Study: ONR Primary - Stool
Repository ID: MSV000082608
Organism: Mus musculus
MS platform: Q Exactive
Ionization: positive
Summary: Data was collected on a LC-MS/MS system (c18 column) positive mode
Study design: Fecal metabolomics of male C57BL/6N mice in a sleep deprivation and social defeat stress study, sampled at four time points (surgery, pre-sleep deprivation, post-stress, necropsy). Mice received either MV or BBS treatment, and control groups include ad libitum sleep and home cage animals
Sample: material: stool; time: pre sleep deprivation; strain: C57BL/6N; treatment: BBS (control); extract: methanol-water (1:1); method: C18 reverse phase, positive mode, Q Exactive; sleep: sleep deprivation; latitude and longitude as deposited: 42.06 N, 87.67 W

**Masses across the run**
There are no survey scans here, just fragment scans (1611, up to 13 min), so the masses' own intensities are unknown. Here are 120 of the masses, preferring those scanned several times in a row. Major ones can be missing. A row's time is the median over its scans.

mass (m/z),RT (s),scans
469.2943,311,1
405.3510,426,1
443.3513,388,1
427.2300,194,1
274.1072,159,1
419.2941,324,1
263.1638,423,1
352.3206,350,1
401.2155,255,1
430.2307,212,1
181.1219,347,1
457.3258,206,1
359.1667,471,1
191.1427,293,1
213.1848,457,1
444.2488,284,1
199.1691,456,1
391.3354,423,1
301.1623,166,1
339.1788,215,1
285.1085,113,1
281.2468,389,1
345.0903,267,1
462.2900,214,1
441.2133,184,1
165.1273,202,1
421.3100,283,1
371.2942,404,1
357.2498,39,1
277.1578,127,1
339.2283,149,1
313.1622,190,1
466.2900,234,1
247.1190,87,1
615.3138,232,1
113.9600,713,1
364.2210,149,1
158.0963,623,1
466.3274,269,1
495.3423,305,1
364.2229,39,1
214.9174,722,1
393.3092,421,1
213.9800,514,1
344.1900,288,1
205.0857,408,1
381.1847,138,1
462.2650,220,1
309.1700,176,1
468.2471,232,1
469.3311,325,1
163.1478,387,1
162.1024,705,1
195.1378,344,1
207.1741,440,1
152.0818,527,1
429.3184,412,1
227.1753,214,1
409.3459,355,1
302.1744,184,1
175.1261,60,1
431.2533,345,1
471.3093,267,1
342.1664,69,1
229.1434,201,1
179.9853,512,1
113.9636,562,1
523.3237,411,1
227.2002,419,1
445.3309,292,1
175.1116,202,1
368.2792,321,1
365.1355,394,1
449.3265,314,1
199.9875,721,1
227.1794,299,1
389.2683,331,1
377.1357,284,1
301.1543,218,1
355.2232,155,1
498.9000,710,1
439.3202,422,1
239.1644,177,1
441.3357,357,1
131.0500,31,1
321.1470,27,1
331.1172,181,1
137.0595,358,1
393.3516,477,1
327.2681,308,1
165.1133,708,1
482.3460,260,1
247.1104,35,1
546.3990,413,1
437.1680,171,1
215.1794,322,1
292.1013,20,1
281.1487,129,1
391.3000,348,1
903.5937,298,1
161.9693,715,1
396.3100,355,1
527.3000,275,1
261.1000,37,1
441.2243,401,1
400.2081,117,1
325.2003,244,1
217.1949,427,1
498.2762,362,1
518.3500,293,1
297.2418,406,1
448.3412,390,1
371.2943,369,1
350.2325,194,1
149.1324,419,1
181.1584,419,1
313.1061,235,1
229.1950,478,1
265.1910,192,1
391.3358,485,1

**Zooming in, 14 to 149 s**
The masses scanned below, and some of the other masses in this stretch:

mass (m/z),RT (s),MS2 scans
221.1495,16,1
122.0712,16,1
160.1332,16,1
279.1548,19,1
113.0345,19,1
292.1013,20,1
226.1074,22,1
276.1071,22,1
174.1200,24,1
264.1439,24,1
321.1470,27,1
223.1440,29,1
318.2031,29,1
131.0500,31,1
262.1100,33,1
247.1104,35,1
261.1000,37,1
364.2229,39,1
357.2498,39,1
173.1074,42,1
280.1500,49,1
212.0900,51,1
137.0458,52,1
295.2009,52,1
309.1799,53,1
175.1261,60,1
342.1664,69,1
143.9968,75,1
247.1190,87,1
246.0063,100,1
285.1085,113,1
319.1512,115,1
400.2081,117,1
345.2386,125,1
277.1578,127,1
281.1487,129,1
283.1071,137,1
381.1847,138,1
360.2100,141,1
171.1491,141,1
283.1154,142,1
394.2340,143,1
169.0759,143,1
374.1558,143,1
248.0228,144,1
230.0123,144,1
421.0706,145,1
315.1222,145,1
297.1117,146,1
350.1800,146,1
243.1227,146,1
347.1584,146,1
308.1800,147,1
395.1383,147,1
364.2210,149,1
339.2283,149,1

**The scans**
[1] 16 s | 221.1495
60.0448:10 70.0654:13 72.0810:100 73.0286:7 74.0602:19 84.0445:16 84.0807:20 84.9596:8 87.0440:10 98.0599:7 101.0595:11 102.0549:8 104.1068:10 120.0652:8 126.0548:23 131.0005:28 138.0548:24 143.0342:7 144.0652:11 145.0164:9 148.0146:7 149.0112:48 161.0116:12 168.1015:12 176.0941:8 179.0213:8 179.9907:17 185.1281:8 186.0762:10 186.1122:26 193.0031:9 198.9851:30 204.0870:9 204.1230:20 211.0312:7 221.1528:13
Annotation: C9H21N2O4+; most likely C9H20N2O4 as [M+H]+. No structure assigned.
Fragment ions: m/z 60.0448 C2H6NO+; m/z 70.0654 C4H8N+; m/z 72.0810 C4H10N+; m/z 73.0286 C3H5O2+; m/z 74.0602 C3H8NO+; m/z 84.0445 C4H6NO+; m/z 84.0807 C5H10N+; m/z 87.0440 C4H7O2+; m/z 98.0599 C5H8NO+; m/z 101.0595 C5H9O2+; m/z 102.0549 C4H8NO2+; m/z 104.1068 C5H14NO+; m/z 120.0652 C4H10NO3+; m/z 126.0548 C6H8NO2+; m/z 144.0652 C6H10NO3+; m/z 168.1015 C9H14NO2+; m/z 185.1281 C9H17N2O2+; m/z 186.1122 C9H16NO3+; m/z 204.1230 C9H18NO4+
Possible structures for C9H20N2O4 [M+H]+ (probability): NCCCCNCC(=O)C(O)C(O)CO (in silico): 13%; NCCCCNCC1(O)OCC(O)C1O (in silico): 3%; other: 84%

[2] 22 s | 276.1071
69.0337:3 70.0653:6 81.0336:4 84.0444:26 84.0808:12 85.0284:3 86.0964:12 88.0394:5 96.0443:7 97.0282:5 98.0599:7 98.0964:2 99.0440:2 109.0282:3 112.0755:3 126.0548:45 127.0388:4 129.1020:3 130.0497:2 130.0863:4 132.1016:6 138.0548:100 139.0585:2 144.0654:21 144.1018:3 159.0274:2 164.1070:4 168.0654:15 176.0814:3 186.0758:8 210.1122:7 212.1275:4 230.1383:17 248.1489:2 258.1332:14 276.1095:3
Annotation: [M+H-H2O]+ of C11H19NO8, probably N-Acetylmuramic Acid, CC(=O)NC1C(O)OC(CO)C(O)C1OC(C)C(=O)O. Likely class: Organooxygen compounds.
Fragment ions: m/z 70.0653 C4H8N+; m/z 81.0336 C5H5O+; m/z 84.0444 C4H6NO+; m/z 84.0808 C5H10N+; m/z 86.0964 C5H12N+; m/z 88.0394 C3H6NO2+; m/z 96.0443 C5H6NO+; m/z 97.0282 C5H5O2+; m/z 98.0599 C5H8NO+; m/z 126.0548 C6H8NO2+; m/z 130.0863 C6H12NO2+; m/z 132.1016 C6H14NO2+; m/z 138.0548 C7H8NO2+; m/z 144.0654 C6H10NO3+; m/z 168.0654 C8H10NO3+; m/z 186.0758 C8H12NO4+; m/z 276.1095 C11H18NO7+ precursor
Possible structures (probability): N-Acetylmuramic Acid, CC(=O)NC1C(O)OC(CO)C(O)C1OC(C)C(=O)O as [M+H-H2O]+: 70%; CC(O)=NC1C2OCC(O2)C(O)C1OC(C)C(=O)O as [M+H]+: 17%; other: 13%

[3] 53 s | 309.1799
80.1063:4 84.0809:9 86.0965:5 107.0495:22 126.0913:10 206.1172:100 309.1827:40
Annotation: Candidate ion formulas, none certain: C16H25N2O4+ 0.73. Top candidate: [M+H]+ of C16H24N2O4. Assuming C16H25N2O4+: fragments: 206.1172 C12H16NO2+, 126.0913 C7H12NO+, 107.0495 C7H7O+, 86.0965 C5H12N+, 84.0809 C5H10N+.

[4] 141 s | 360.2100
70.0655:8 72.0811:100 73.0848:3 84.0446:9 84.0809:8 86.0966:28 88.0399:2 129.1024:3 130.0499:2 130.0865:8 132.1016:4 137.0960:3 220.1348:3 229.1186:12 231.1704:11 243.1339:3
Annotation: Low-mass fragments fit 130.0865 C6H12NO2+, 86.0966 C5H12N+, 84.0809 C5H10N+, 84.0446 C4H6NO+, 72.0811 C4H10N+, 70.0655 C4H8N+.

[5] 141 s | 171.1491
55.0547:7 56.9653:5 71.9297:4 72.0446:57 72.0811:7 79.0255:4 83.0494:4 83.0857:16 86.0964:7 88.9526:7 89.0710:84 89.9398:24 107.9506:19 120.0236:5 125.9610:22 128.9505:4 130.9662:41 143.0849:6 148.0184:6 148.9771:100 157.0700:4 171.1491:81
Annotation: Best ion formula, uncertain: C9H19N2O+.

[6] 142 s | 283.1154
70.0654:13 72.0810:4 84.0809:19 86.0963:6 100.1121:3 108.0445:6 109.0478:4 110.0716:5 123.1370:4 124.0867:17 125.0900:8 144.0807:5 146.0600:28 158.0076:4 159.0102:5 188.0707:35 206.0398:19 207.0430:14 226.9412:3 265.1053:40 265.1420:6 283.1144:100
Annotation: Mass differences fit H2O to 265.1053. Low-mass fragments fit 144.0807 C10H10N+, 124.0867 C6H10N3+, 108.0445 C6H6NO+, 100.1121 C6H14N+, 86.0963 C5H12N+, 84.0809 C5H10N+, 72.0810 C4H10N+, 70.0654 C4H8N+.

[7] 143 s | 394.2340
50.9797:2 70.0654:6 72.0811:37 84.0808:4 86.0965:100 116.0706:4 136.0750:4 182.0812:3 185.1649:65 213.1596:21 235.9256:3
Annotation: [M+H]+ of C20H31N3O5; a weak lead is Leu-Val-Tyr, CC(C)CC(N)C(=O)NC(C(=O)NC(Cc1ccc(O)cc1)C(=O)O)C(C)C or something close to it.
Fragment ions: m/z 70.0654 C4H8N+; m/z 72.0811 C4H10N+; m/z 84.0808 C5H10N+; m/z 86.0965 C5H12N+; m/z 116.0706 C5H10NO2+; m/z 136.0750 C8H10NO+; m/z 185.1649 C10H21N2O+; m/z 213.1596 C11H21N2O2+
Possible structures for C20H31N3O5 [M+H]+ (probability): Leu-Val-Tyr, CC(C)CC(N)C(=O)NC(C(=O)NC(Cc1ccc(O)cc1)C(=O)O)C(C)C: 41%; Ile-Val-Tyr, CCC(C)C(N)C(=O)NC(C(=O)NC(Cc1ccc(O)cc1)C(=O)O)C(C)C: 12%; other: 47%

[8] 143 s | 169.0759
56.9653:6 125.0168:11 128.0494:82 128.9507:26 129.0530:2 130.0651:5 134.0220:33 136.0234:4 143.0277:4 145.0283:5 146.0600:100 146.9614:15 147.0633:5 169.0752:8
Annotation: Likely calcium adduct ion: CaC5H13N4+.

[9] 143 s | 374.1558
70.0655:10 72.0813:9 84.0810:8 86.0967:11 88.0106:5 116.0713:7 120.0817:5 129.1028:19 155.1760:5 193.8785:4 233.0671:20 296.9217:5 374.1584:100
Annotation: Best ion formula, uncertain: C18H25NNaO6+. A better scan would help confirm this.

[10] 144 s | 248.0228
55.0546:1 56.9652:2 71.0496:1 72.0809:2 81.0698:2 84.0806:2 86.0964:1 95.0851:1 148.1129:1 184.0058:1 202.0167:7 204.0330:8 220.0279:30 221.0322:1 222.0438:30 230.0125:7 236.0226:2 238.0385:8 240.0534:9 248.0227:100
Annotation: Likely calcium adduct ion: CaC10H10NO4+.

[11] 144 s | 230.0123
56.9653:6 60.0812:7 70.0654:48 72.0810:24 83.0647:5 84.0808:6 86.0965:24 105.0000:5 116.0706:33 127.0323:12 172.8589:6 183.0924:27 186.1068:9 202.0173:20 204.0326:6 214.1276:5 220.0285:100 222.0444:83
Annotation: Mass differences fit CO to 202.0173.

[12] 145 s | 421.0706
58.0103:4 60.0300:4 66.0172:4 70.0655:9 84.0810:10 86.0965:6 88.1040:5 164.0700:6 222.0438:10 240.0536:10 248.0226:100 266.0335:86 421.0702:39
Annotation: Candidate ion formulas, none certain: C18H17N2O8S+ 0.22. Low-mass fragments fit 86.0965 C5H12N+, 84.0810 C5H10N+, 70.0655 C4H8N+.

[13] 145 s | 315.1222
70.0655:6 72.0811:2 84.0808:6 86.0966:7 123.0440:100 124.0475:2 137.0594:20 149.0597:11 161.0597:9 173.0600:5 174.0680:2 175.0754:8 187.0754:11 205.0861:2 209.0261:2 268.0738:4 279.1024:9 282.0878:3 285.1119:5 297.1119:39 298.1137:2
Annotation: C18H19O5+; most likely C18H18O5 as [M+H]+. No structure assigned.
Fragment ions: m/z 123.0440 C7H7O2+; m/z 137.0594 C8H9O2+; m/z 149.0597 C9H9O2+; m/z 161.0597 C10H9O2+; m/z 173.0600 C11H9O2+; m/z 175.0754 C11H11O2+; m/z 187.0754 C12H11O2+; m/z 279.1024 C18H15O3+; m/z 285.1119 C17H17O4+; m/z 297.1119 C18H17O4+

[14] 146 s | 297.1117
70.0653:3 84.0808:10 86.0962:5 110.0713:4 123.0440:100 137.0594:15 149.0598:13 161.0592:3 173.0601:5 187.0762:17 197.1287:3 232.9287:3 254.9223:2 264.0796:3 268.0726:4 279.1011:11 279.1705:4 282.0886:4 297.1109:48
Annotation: Elutes with scan 13, and together they fit one molecule, C18H18O5, as [M+H]+ there and [M+H-H2O]+ here. Without that clue: Mass differences fit H2O to 279.1011. Low-mass fragments fit 123.0440 C7H7O2+, 84.0808 C5H10N+.

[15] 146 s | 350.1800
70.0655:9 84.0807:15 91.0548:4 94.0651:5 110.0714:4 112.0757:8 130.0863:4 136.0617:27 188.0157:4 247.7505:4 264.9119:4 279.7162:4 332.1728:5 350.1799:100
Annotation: Low-mass fragments fit 136.0617 C5H6N5+, 130.0863 C6H12NO2+, 112.0757 C6H10NO+, 110.0714 C5H8N3+, 94.0651 C6H8N+, 91.0548 C7H7+, 84.0807 C5H10N+, 70.0655 C4H8N+.

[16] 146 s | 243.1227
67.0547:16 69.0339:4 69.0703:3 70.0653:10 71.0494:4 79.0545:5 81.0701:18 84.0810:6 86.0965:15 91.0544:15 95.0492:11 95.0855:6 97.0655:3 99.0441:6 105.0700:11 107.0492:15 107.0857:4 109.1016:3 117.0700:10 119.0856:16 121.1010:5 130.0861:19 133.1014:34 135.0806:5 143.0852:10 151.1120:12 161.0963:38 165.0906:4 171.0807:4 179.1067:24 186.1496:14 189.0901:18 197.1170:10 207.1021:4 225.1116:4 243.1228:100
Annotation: Mass differences fit CH2O2 to 197.1170, 3 H2O to 189.0901, CH2O2 + H2O to 179.1067, C6H10O5 to 81.0701. Low-mass fragments fit 151.1120 C10H15O+, 135.0806 C9H11O+, 133.1014 C10H13+, 121.1010 C9H13+, 119.0856 C9H11+, 109.1016 C8H13+, 107.0857 C8H11+, 107.0492 C7H7O+, 105.0700 C8H9+, 99.0441 C5H7O2+, 95.0855 C7H11+, 95.0492 C6H7O+, 91.0544 C7H7+, 86.0965 C5H12N+, 84.0810 C5H10N+, 81.0701 C6H9+, 79.0545 C6H7+, 71.0494 C4H7O+, 70.0653 C4H8N+, 69.0703 C5H9+, 69.0339 C4H5O+, 67.0547 C5H7+.

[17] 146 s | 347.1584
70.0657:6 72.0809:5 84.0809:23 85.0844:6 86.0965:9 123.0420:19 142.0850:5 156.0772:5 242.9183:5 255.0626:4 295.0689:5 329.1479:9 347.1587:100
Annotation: Mass differences fit H2O to 329.1479. Low-mass fragments fit 86.0965 C5H12N+, 84.0809 C5H10N+, 72.0809 C4H10N+, 70.0657 C4H8N+.

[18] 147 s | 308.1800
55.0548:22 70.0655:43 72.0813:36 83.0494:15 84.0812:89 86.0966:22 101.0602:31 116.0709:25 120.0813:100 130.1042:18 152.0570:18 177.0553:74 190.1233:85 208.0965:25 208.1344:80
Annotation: Low-mass fragments fit 120.0813 C8H10N+, 116.0709 C5H10NO2+, 101.0602 C5H9O2+, 86.0966 C5H12N+, 84.0812 C5H10N+, 83.0494 C5H7O+, 72.0813 C4H10N+, 70.0655 C4H8N+, 55.0548 C4H7+.

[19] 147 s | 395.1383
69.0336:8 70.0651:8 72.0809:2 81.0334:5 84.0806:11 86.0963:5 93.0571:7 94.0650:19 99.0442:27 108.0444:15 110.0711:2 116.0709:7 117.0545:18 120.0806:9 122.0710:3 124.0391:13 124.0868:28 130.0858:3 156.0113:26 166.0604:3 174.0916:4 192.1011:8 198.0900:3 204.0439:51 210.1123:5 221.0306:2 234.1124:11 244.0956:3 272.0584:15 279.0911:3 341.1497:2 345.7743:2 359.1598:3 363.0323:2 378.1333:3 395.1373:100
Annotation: C17H23N4O5S+; most likely C17H22N4O5S as [M+H]+. No structure assigned. A better scan would help confirm this.
Fragment ions: m/z 69.0336 C4H5O+; m/z 70.0651 C4H8N+; m/z 72.0809 C4H10N+; m/z 81.0334 C5H5O+; m/z 84.0806 C5H10N+; m/z 86.0963 C5H12N+; m/z 93.0571 C6H7N+•; m/z 94.0650 C6H8N+; m/z 99.0442 C5H7O2+; m/z 108.0444 C6H6NO+; m/z 110.0711 C5H8N3+; m/z 116.0709 C5H10NO2+; m/z 117.0545 C5H9O3+; m/z 120.0806 C8H10N+; m/z 122.0710 C6H8N3+; m/z 124.0391 C6H6NO2+; m/z 124.0868 C6H10N3+; m/z 130.0858 C6H12NO2+; m/z 156.0113 C6H6NO2S+; m/z 166.0604 C7H8N3O2+; m/z 174.0916 C11H12NO+; m/z 192.1011 C11H14NO2+; m/z 198.0900 C5H16N3O3S+; m/z 210.1123 C11H16NO3+; m/z 234.1124 C13H16NO3+; m/z 272.0584 C11H14NO5S+; m/z 279.0911 C12H15N4O2S+; m/z 395.1373 C17H23N4O5S+ precursor

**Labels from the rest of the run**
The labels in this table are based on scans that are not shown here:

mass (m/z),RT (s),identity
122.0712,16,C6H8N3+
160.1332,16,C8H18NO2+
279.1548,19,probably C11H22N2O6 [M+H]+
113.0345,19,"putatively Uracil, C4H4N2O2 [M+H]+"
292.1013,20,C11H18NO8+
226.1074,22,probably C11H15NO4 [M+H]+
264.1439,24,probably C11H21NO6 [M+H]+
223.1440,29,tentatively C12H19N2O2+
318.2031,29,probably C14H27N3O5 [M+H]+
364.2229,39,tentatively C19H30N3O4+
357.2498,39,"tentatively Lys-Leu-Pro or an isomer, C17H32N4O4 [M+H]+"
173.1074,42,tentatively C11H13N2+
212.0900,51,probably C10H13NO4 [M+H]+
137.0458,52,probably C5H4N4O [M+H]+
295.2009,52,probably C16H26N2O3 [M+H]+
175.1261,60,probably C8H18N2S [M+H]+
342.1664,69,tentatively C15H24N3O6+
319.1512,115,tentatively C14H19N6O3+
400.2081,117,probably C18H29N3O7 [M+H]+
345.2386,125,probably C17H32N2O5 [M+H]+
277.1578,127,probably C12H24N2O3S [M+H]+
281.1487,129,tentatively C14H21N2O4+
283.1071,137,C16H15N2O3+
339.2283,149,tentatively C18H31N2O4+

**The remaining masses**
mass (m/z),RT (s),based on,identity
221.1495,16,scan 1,probably C9H20N2O4 [M+H]+
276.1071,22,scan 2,"likely N-Acetylmuramic Acid, C11H19NO8 [M+H-H2O]+"
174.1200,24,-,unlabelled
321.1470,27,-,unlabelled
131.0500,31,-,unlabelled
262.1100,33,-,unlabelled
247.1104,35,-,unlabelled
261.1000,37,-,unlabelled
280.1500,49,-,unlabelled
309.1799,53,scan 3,unlabelled
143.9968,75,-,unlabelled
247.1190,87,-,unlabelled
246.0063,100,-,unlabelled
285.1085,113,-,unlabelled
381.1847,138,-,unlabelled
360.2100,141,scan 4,unlabelled
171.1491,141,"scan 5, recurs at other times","tentatively C9H19N2O+ (perhaps background, or a peak's tail)"
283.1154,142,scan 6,unlabelled
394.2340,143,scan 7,"tentatively Leu-Val-Tyr or an isomer, C20H31N3O5 [M+H]+"
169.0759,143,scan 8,probably a calcium adduct ion
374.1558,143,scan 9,tentatively C18H25NNaO6+
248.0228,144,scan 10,probably a calcium adduct ion
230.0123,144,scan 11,unlabelled
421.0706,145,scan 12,unlabelled
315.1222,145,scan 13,probably C18H18O5 [M+H]+
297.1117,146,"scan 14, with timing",probably [M+H-H2O]+ of the molecule that gives 315.1222 (C18H18O5)
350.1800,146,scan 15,unlabelled
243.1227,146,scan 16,unlabelled
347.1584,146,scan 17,unlabelled
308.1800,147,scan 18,unlabelled
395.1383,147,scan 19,probably C17H22N4O5S [M+H]+
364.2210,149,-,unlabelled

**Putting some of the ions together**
- At 145 s, 2 masses probably come from one molecule, C18H18O5: 315.1222 [M+H]+ and 297.1117 [M+H-H2O]+.